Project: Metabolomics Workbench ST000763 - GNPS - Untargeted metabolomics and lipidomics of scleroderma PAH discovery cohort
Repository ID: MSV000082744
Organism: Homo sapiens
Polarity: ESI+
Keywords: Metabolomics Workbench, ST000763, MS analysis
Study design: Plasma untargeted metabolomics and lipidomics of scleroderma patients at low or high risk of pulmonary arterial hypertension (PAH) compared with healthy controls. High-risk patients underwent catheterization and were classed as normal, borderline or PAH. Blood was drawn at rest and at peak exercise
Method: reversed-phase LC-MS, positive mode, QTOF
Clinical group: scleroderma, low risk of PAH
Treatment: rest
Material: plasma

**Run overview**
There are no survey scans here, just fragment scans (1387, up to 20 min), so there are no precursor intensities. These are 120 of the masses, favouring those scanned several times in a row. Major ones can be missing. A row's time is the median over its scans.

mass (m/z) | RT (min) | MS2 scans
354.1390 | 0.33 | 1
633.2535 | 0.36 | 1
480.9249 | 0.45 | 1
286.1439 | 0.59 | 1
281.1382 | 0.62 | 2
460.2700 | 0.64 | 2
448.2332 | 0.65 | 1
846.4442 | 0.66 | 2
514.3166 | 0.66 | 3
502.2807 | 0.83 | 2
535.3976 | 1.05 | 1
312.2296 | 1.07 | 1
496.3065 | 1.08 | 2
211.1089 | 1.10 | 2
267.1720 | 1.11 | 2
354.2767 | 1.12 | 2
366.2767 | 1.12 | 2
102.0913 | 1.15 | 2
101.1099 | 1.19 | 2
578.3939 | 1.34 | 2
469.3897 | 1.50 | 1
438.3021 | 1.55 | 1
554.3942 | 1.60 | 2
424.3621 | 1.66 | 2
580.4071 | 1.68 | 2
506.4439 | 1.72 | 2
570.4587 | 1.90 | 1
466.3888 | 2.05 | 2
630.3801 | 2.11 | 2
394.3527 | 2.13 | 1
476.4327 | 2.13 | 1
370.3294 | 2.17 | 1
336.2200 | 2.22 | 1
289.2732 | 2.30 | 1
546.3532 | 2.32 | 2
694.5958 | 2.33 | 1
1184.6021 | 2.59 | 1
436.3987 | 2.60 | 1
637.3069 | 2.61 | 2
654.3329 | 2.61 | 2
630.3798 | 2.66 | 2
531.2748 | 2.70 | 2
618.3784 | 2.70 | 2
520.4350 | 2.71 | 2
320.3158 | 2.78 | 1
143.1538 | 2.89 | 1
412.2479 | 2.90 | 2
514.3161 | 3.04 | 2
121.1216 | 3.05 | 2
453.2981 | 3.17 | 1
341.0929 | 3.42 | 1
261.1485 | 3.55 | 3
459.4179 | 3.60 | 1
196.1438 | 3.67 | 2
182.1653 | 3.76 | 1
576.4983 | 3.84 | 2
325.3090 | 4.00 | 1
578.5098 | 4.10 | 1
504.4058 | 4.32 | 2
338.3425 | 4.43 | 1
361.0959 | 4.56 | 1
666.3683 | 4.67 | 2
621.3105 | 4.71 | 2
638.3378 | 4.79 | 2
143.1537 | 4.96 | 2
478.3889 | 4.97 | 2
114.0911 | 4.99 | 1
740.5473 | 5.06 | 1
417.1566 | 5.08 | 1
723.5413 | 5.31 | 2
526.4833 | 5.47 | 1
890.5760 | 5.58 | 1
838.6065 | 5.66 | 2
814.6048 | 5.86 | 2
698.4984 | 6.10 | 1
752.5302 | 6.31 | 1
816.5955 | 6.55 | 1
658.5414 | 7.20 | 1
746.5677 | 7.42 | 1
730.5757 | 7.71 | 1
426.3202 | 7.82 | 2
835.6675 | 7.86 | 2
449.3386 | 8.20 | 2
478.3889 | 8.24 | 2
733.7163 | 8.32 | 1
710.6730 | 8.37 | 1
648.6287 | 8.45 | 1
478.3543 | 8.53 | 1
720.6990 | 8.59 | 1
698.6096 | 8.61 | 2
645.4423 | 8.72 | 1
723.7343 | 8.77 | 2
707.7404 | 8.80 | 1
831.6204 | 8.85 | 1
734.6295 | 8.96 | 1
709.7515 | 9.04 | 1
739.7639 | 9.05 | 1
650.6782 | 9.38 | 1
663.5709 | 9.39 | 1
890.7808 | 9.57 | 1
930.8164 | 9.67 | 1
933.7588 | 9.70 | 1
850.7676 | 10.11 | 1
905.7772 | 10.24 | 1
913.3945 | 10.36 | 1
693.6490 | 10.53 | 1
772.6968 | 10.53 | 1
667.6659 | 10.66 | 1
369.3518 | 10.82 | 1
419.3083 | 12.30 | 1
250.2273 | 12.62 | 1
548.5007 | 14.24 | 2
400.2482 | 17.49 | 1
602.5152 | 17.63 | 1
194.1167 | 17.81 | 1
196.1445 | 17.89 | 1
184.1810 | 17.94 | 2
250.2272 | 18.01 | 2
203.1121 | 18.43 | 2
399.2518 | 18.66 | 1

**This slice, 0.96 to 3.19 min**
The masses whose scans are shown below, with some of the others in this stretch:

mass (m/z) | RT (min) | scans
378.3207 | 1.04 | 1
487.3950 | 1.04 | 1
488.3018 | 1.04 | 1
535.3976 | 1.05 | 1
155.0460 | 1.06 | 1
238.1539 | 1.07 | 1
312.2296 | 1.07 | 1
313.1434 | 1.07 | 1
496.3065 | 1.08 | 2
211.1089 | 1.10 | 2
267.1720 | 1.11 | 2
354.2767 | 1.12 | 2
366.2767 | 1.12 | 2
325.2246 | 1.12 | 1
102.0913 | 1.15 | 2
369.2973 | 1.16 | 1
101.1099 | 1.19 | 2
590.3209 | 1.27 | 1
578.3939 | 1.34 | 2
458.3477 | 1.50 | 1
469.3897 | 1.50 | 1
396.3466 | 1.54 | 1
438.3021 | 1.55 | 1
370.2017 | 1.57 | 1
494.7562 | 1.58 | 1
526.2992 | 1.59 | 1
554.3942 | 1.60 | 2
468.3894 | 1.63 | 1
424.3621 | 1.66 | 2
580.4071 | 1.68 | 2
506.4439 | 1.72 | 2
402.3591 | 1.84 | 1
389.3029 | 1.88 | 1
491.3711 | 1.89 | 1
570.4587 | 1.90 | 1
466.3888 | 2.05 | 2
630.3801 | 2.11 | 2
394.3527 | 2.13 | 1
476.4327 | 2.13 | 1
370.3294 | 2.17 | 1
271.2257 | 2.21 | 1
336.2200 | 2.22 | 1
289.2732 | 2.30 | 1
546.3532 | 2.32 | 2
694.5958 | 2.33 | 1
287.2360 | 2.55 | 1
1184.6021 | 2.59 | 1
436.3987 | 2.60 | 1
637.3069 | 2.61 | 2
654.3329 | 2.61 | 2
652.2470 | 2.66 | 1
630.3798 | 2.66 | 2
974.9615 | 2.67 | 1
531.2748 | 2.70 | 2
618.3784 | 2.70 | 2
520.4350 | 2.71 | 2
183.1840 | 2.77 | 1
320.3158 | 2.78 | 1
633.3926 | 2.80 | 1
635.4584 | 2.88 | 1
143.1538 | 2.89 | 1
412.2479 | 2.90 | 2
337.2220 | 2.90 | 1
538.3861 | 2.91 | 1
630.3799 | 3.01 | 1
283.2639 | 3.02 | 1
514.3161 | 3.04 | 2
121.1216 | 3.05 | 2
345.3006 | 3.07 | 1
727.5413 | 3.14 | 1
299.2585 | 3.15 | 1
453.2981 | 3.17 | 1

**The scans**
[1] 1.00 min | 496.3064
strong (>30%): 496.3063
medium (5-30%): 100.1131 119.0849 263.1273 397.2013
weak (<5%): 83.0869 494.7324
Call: Ranked ion formulas (unconfirmed): C30H42NO5+ 0.75; C23H47NO8P+ 0.10. Assuming C30H42NO5+: fragment formulas: 397.2013 C24H29O5+, 263.1273 C15H19O4+, 119.0849 C9H11+, 100.1131 C6H14N+.

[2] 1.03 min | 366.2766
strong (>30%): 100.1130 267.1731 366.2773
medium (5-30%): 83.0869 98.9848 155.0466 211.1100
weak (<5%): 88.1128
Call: Ion formula probably C18H41NO4P+. Class: Organic phosphoric acids and derivatives.
Annotated peaks: 88.1128 C5H14N+ | 98.9848 H4O4P+ | 100.1130 C6H14N+ | 155.0466 C4H12O4P+ | 211.1100 C8H20O4P+ loss of C10H21N | 267.1731 C12H28O4P+ loss of C6H13N | 366.2773 precursor

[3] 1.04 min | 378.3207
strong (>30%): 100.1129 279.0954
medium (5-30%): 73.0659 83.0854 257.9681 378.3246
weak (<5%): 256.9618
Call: Ion formula probably C20H44NO5+.
Annotated peaks: 83.0854 C6H11+ | 378.3246 precursor

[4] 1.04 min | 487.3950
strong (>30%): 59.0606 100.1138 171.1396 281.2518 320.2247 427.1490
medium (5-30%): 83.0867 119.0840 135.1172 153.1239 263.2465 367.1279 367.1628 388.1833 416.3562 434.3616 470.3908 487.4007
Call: Small ions: 135.1172 C10H15+, 59.0606 C2H7N2+.

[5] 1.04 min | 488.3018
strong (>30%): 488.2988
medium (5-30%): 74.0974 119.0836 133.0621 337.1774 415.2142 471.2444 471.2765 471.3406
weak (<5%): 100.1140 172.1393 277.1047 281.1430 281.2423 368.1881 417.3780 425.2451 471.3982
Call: Ion formula probably C28H42NO6+. This scan alone may not settle the call.

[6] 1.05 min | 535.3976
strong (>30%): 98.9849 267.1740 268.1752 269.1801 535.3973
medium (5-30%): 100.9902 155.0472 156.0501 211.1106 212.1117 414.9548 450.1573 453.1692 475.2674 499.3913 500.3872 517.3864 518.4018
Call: Ion formula probably C30H56NaO6+.

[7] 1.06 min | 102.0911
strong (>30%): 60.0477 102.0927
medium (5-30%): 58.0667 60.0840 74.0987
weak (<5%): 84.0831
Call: Ion formula probably C5H12NO+.

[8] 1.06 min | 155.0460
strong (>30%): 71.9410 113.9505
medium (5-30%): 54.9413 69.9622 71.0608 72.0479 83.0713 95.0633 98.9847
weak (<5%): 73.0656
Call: Reads as inorganic or metal-containing ion.

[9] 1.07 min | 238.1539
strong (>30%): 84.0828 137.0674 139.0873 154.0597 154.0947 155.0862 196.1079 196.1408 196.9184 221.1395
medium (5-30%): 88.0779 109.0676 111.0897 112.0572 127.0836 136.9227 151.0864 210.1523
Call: Precursor loses C3H6 to 196.1079. Small ions: 139.0873 C7H11N2O+.

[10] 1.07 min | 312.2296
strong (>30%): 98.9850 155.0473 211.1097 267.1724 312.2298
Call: C14H35NO4P+; most likely C14H31O4P as [M+NH4]+. No structure assigned. Class: Organic phosphoric acids and derivatives.
Annotated peaks: 98.9850 H4O4P+ | 155.0473 C4H12O4P+ loss of C10H23N | 211.1097 C8H20O4P+ loss of C6H15N | 267.1724 C12H28O4P+ loss of C2H7N | 312.2298 precursor
Candidates for C14H31O4P [M+NH4]+, with the chance of each: 0.11 dibutyl hexyl phosphate, CCCCCCOP(=O)(OCCCC)OCCCC | 0.04 butyl ethyl octyl phosphate, CCCCCCCCOP(=O)(OCC)OCCCC | 0.85 other

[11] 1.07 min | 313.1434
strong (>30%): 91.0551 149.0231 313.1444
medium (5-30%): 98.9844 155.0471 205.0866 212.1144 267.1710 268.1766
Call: Likely Benzyl butyl phthalate, CCCCOC(=O)c1ccccc1C(=O)OCc1ccccc1 or a close isomer (C19H20O4, [M+H]+). Class: Benzene and substituted derivatives.
Annotated peaks: 91.0551 C7H7+ | 149.0231 C8H5O3+ loss of C11H16O | 205.0866 C12H13O3+ loss of C7H8O | 313.1444 precursor

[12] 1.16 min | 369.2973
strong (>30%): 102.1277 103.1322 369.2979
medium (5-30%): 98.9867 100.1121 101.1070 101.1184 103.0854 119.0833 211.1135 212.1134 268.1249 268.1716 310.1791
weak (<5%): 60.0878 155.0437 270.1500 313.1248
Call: Small ions: 102.1277 C6H16N+, 101.1070 C5H13N2+, 100.1121 C6H14N+.

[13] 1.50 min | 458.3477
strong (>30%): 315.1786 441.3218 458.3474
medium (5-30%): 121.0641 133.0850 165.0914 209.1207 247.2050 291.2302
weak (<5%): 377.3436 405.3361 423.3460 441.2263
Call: C25H48NO6+; most likely C25H44O6 as [M+NH4]+. No structure assigned. Class: Benzene and substituted derivatives.
Annotated peaks: 121.0641 C8H9O+ | 165.0914 C10H13O2+ | 247.2050 C17H27O+ | 315.1786 C16H27O6+ loss of C9H21N | 441.3218 C25H45O6+ loss of NH3 | 458.3474 precursor
Candidates for C25H44O6 [M+NH4]+, with the chance of each: 0.50 CCCCCCC(C)(C)c1ccc(OCCOCCOCCOCCOCCO)cc1 | 0.06 CCCCCCCCCc1ccc(OCCOCCOCCOCCOCCO)cc1 | 0.04 CCC(C)CCC(CC)c1ccc(OCCOCCOCCOCCOCCO)cc1 | 0.04 CCCCCC(C)(CC)c1ccc(OCCOCCOCCOCCOCCO)cc1 | 0.36 other

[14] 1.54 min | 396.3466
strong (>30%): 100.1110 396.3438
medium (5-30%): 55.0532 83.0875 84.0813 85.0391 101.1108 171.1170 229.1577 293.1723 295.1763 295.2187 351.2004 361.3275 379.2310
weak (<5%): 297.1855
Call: Small ions: 171.1170 C13H15+, 85.0391 C3H5N2O+, 84.0813 C5H10N+.

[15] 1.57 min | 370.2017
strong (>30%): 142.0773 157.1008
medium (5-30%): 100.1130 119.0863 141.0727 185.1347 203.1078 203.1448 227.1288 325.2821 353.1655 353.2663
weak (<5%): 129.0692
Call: Ion formula probably C22H28NO4+. This ion alone may not settle the call.
Annotated peaks: 119.0863 C9H11+ | 129.0692 C10H9+ | 142.0773 C11H10+• | 157.1008 C12H13+ | 203.1078 C13H15O2+ loss of C9H13NO2 | 227.1288 C12H19O4+ loss of C10H9N

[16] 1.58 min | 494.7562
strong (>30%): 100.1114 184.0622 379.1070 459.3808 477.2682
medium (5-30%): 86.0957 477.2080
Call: Small ions: 100.1114 C6H14N+, 86.0957 C5H12N+.

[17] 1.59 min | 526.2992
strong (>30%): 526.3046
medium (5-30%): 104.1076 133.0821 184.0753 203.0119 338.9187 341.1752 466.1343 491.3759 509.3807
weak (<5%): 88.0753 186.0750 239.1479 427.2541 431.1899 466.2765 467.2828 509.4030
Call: Precursor loses C2H4O2 to 466.2765. Small ions: 104.1076 C5H14NO+, 88.0753 C4H10NO+. Often a marker: 104.1076 (choline); isomers are possible.

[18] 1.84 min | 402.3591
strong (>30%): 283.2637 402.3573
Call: Ion formula C23H48NO4+; adduct and structure open.
Annotated peaks: 283.2637 C18H35O2+ loss of C5H13NO2 | 402.3573 precursor

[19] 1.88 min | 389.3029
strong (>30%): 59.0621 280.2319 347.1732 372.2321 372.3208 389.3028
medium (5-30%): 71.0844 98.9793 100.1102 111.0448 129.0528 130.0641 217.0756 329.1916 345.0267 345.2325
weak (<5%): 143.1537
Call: Small ions: 143.1537 C8H19N2+, 111.0448 C6H7O2+.

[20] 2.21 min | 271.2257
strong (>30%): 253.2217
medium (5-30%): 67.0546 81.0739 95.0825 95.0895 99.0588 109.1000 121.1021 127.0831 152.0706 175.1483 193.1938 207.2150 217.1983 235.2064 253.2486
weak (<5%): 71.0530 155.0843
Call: Small ions: 67.0546 C5H7+.

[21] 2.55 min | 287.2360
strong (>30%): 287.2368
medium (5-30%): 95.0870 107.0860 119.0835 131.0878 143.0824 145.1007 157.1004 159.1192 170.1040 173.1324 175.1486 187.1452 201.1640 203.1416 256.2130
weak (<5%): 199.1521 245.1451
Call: Ion formula probably C20H31O+.

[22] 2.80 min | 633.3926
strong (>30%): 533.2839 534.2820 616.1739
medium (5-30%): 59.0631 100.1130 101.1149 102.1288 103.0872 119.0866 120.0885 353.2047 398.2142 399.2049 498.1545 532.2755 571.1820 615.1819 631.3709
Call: Small ions: 103.0872 C4H11N2O+, 102.1288 C6H16N+, 100.1130 C6H14N+.

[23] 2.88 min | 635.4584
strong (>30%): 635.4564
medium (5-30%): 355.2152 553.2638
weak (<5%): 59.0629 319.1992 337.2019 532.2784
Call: Ranked ion formulas (unconfirmed): C43H59N2O2+ 0.56. If right, neutral C43H58N2O2, [M+H]+.

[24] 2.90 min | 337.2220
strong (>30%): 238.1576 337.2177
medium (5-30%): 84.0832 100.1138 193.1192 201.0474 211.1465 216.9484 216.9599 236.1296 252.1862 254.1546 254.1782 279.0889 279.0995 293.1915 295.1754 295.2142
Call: Precursor loses C3H6 to 295.1754.

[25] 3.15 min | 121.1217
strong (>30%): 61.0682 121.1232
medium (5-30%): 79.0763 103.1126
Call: Ion formula probably C6H17O2+. Some main peaks are unassigned, so the spectrum may be mixed.

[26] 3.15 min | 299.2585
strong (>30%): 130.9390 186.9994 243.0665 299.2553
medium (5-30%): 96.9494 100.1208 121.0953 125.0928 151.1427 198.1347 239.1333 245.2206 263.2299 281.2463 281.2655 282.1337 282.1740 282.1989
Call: Ion formula probably C18H35O3+. This ion alone may not settle the call. Some main peaks are unassigned, so the spectrum may be mixed.

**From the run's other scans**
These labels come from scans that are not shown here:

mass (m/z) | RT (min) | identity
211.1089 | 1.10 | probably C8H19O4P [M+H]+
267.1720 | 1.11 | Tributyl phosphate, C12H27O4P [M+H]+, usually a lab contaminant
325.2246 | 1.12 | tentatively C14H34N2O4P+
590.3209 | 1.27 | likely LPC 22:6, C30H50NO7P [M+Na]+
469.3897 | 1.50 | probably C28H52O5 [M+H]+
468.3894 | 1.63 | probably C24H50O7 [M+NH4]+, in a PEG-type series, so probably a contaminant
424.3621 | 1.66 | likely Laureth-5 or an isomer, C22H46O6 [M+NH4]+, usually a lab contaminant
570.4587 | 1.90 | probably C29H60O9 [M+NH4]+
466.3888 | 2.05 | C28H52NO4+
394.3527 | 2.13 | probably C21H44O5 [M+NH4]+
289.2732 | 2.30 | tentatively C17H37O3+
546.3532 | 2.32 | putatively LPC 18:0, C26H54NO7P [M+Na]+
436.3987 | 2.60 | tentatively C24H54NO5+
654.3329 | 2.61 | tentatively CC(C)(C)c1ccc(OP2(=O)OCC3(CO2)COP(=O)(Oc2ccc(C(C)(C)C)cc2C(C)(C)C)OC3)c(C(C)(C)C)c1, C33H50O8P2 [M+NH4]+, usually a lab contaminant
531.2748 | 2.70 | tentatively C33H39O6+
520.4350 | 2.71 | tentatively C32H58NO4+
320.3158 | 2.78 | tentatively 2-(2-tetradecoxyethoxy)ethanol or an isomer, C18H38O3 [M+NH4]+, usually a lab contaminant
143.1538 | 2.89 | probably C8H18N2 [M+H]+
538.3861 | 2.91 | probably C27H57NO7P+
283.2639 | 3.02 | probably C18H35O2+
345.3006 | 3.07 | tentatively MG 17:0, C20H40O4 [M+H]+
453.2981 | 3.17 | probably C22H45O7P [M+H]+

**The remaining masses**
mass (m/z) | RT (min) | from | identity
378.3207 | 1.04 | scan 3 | tentatively C20H44NO5+
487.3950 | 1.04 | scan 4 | not assigned
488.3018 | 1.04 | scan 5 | tentatively C28H42NO6+
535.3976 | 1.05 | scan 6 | tentatively C30H56NaO6+
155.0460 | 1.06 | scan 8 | probably an inorganic or metal-containing ion
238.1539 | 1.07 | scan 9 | not assigned
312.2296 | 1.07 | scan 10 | probably C14H31O4P [M+NH4]+
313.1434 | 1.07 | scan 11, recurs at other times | likely Benzyl butyl phthalate or an isomer, C19H20O4 [M+H]+, usually a lab contaminant (perhaps background, or a peak's tail)
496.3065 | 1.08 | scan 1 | not assigned
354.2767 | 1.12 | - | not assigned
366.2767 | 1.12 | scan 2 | tentatively C18H41NO4P+
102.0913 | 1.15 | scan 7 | tentatively C5H12NO+
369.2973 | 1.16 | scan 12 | not assigned
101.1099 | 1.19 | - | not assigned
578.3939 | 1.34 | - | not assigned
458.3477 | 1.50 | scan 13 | probably C25H44O6 [M+NH4]+
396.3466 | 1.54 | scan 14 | not assigned
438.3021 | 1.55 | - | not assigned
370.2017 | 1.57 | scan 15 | tentatively C22H28NO4+
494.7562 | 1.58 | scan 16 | not assigned
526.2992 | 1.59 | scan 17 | not assigned
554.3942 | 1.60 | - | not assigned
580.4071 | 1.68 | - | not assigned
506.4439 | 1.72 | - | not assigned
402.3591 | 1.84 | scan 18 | C23H48NO4+
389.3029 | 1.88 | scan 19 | not assigned
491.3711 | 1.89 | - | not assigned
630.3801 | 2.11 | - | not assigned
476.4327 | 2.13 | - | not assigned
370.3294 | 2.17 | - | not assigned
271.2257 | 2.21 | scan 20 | not assigned
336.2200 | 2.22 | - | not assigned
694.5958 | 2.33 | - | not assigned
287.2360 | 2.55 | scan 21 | tentatively C20H31O+
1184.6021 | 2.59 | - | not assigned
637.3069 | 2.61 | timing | probably [M+H]+ of the molecule that gives 654.3329 (C33H50O8P2), usually a lab contaminant
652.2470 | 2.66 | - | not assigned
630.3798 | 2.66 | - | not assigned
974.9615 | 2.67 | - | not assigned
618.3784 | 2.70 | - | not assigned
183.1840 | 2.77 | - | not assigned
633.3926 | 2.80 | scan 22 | not assigned
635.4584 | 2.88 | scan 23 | not assigned
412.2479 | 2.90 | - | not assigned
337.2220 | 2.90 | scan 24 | not assigned
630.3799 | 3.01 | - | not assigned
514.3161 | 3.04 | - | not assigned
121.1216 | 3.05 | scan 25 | tentatively C6H17O2+ (the spectrum may be mixed)
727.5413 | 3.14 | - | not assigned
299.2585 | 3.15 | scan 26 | tentatively C18H35O3+ (the spectrum may be mixed)

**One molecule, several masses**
- At 2.61 min, 2 masses probably come from one molecule, tentatively CC(C)(C)c1ccc(OP2(=O)OCC3(CO2)COP(=O)(Oc2ccc(C(C)(C)C)cc2C(C)(C)C)OC3)c(C(C)(C)C)c1 (C33H50O8P2), usually a lab contaminant: 654.3329 [M+NH4]+ and 637.3069 [M+H]+.